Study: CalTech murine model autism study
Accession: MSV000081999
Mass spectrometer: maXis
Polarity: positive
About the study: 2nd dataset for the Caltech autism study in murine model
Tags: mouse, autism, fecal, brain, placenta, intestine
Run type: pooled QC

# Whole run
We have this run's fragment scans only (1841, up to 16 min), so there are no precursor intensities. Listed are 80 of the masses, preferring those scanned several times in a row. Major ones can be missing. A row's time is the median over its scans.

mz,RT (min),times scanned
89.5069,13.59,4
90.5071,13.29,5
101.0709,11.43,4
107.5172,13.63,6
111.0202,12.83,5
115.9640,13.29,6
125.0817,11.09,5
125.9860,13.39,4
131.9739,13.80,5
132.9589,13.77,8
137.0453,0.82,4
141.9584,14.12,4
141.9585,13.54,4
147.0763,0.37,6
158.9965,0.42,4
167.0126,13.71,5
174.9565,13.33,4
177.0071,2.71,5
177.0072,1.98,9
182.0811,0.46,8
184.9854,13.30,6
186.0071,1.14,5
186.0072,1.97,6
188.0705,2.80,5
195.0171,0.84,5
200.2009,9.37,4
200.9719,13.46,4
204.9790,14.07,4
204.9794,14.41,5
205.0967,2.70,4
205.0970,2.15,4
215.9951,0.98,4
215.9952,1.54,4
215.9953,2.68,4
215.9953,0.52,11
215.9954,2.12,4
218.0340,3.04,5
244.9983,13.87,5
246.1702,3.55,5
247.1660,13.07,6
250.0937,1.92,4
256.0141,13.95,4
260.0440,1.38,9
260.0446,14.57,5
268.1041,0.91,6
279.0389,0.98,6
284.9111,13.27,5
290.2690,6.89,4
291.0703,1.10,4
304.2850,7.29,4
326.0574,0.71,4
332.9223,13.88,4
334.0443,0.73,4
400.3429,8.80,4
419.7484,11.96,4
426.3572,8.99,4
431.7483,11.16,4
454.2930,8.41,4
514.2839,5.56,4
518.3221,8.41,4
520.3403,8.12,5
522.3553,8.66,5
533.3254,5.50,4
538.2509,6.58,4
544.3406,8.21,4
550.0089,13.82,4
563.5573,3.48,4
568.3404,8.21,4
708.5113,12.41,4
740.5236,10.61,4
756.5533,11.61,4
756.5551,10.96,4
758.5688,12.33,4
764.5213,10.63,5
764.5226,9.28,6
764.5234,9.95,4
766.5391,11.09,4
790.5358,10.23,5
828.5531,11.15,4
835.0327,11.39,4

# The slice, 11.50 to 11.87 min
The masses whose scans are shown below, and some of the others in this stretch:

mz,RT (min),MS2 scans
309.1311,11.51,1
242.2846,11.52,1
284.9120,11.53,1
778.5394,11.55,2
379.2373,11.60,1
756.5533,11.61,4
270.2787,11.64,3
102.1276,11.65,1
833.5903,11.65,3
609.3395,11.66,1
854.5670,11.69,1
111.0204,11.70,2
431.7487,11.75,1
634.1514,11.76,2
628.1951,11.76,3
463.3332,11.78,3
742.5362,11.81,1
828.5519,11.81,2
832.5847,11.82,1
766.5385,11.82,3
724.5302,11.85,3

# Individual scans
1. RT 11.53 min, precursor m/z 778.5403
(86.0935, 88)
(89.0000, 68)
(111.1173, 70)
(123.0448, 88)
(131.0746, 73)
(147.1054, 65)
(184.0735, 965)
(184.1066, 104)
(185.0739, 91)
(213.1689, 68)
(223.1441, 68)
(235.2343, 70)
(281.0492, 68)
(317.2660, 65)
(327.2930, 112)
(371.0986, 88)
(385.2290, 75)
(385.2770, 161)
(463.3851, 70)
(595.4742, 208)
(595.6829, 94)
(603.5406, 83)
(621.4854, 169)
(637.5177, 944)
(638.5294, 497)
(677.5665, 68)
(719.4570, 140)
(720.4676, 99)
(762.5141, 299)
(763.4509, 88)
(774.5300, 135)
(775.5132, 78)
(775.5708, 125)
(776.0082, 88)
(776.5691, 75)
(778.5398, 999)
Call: Peaks explained: 184.0735 C5H15NO4P+, 123.0448 C7H7O2+. Ion formula probably C44H77NO8P+. Confidence 0.75. Class: Glycerophospholipids.

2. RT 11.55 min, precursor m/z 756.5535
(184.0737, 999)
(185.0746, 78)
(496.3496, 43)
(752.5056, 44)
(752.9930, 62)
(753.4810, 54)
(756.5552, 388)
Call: Lipid: PC 34:3 (C42H78NO8P, [M+H]+).

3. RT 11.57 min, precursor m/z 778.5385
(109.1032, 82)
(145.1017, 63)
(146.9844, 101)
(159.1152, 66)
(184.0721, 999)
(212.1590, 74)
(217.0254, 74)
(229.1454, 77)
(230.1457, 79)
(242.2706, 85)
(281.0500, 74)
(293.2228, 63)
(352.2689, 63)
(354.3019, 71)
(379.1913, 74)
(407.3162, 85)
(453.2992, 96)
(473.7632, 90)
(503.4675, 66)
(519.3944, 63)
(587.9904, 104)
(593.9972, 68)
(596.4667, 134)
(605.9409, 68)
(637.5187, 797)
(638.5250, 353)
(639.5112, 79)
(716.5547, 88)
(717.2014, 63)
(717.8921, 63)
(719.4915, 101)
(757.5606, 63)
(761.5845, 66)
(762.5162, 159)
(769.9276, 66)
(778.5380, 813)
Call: Elutes with scan 2, and the two masses fit one molecule, C42H78NO8P, as [M+H]+ there and [M+Na]+ here. So this ion is probably C42H78NNaO8P+.

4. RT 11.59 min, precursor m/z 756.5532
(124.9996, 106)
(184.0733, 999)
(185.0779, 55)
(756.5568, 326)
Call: Fragments: 184.0733 C5H15NO4P+, 124.9996 C2H6O4P+. PC 34:3, C42H78NO8P, [M+H]+; phosphatidylcholine by its class-specific fragments.

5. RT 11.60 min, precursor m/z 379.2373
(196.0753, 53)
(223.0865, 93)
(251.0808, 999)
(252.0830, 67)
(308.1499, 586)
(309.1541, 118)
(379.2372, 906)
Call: Composition C24H31N2O2+; not identified further. Confidence 1.00. Class: Anthracenes. May be an in-source fragment.

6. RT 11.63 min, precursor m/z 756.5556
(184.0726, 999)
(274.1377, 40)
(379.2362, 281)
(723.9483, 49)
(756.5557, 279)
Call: C42H79NO8P+; most likely C42H78NO8P as [M+H]+. No structure assigned. Confidence 0.75. Class: Glycerophospholipids.

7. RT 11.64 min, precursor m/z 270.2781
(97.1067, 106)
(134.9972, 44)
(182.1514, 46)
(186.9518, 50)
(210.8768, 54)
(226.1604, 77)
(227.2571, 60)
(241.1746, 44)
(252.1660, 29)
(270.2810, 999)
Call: Ion formula probably C17H36NO+. A better scan would help confirm this.

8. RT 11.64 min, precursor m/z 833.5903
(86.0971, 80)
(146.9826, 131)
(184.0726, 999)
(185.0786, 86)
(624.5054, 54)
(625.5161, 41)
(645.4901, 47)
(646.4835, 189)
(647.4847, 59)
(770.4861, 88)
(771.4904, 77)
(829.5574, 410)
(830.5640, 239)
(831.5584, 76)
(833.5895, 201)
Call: Ion formula probably C48H83NO8P+. What was isolated is the M+1 isotope of that ion. Confidence 0.63.

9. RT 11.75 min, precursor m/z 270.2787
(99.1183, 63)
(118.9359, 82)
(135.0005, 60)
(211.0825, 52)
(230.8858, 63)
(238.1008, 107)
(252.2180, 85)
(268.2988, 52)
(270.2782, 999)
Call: Ion formula probably C17H36NO+.

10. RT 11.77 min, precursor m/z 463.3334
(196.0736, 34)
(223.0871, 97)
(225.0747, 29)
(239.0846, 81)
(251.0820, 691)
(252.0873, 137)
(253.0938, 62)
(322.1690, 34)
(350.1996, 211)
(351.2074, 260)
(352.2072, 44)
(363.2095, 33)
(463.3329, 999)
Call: Assigned product ions: 351.2074 C22H27N2O2+, 251.0820 C15H11N2O2+, 239.0846 C19H11+, 223.0871 C14H11N2O+. [M+H]+ of C30H42N2O2; a weak lead is 1,4-bis(octylamino)anthracene-9,10-dione, CCCCCCCCNc1ccc(NCCCCCCCC)c2c1C(=O)c1ccccc1C2=O or something close to it. Confidence 0.52. Class: Anthracenes.
Chance of each structure for C30H42N2O2 [M+H]+:
  0.26 1,4-bis(octylamino)anthracene-9,10-dione, CCCCCCCCNc1ccc(NCCCCCCCC)c2c1C(=O)c1ccccc1C2=O
  0.26 1,4-bis(2-ethylhexylamino)anthracene-9,10-dione, CCCCC(CC)CNc1ccc(NCC(CC)CCCC)c2c1C(=O)c1ccccc1C2=O
  0.48 other

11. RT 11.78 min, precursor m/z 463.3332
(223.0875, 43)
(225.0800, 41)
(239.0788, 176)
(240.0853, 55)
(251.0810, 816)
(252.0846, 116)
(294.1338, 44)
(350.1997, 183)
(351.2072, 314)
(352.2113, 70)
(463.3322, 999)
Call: [M+H]+ of C30H42N2O2; a weak lead is 1,4-bis(octylamino)anthracene-9,10-dione, CCCCCCCCNc1ccc(NCCCCCCCC)c2c1C(=O)c1ccccc1C2=O or something close to it. Confidence 0.52. Class: Anthracenes.
Chance of each structure for C30H42N2O2 [M+H]+:
  0.26 1,4-bis(octylamino)anthracene-9,10-dione, CCCCCCCCNc1ccc(NCCCCCCCC)c2c1C(=O)c1ccccc1C2=O
  0.26 1,4-bis(2-ethylhexylamino)anthracene-9,10-dione, CCCCC(CC)CNc1ccc(NCC(CC)CCCC)c2c1C(=O)c1ccccc1C2=O
  0.48 other

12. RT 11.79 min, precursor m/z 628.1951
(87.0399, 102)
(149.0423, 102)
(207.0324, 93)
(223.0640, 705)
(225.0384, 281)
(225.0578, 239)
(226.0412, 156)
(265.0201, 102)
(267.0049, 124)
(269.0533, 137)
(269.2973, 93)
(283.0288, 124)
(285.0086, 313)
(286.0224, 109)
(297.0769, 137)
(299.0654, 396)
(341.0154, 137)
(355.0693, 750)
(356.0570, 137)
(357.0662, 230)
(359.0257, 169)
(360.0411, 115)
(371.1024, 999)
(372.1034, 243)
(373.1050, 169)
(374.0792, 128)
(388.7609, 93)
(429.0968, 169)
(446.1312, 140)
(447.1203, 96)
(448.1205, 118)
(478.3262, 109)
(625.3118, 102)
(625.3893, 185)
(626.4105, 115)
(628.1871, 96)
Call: Reads as siloxane background ion. A better scan would help confirm this. Confidence 0.93.

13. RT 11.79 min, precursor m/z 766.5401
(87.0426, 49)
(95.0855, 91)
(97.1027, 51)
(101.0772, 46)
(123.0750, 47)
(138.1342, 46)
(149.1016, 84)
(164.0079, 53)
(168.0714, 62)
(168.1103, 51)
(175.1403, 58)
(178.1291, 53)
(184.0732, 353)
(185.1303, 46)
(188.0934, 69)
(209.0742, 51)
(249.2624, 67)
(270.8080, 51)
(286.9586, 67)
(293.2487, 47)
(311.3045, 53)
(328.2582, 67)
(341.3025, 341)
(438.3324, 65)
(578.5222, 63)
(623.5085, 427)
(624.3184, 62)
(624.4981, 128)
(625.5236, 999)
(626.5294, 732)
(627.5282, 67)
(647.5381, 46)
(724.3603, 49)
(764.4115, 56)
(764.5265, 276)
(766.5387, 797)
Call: Fragments: 341.3025 C21H41O3+, 293.2487 C19H33O2+, 184.0732 C5H15NO4P+, 95.0855 C7H11+, 87.0426 C4H7O2+. Composition C43H77NO8P+; not identified further.

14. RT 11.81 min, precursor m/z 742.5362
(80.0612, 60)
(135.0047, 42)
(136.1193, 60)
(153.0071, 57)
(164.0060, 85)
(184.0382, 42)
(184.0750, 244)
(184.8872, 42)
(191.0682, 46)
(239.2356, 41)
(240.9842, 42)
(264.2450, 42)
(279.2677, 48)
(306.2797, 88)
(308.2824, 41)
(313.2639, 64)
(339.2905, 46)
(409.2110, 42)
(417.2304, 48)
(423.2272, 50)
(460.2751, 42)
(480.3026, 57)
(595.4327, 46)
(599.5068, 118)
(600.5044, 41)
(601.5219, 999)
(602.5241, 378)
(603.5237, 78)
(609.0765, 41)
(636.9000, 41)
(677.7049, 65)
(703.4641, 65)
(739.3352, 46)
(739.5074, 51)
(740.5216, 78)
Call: Composition C41H77NO8P+; not identified further. Confidence 0.95. Class: Glycerophospholipids.

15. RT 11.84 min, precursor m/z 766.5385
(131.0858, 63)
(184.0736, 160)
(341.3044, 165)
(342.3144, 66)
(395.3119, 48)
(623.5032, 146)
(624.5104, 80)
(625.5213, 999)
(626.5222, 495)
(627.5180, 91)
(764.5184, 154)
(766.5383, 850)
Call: Assigned ions: 625.5213 C41H69O4+, 624.5104 C37H71NO4P+, 342.3144 C24H40N+, 341.3044 C21H41O3+, 184.0736 C5H15NO4P+, 131.0858 C10H11+. Composition C43H77NO8P+; not identified further. Confidence 0.99. Class: Glycerophospholipids.

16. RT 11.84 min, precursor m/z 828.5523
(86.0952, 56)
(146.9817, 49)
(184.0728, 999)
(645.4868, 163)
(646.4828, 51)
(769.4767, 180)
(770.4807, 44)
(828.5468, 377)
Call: Ion formula probably C46H80NNaO8P+. Confidence 0.89. Class: Glycerophospholipids.

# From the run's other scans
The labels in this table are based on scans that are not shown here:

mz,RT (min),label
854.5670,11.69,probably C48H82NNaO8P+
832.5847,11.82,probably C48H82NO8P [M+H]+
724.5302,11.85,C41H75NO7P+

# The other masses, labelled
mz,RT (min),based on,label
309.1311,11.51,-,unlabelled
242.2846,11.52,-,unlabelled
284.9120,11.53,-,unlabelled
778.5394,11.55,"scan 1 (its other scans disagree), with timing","tentatively C44H77NO8P+, though it may just be [M+Na]+ of the molecule that gives 756.5533 (PC 34:3)"
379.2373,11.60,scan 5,C24H31N2O2+
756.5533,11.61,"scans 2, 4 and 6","PC 34:3, C42H78NO8P [M+H]+"
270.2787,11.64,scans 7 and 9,tentatively C17H36NO+
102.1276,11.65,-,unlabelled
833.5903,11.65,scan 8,perhaps an isotope peak of C48H83NO8P+
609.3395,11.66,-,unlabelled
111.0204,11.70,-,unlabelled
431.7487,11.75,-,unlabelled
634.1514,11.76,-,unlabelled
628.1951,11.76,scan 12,probably a siloxane background ion
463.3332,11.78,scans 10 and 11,"tentatively 1,4-bis(octylamino)anthracene-9,10-dione or an isomer, C30H42N2O2 [M+H]+, usually a lab contaminant"
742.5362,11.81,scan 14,C41H77NO8P+
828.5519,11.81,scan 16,tentatively C46H80NNaO8P+
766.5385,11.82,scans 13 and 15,probably C43H77NO8P+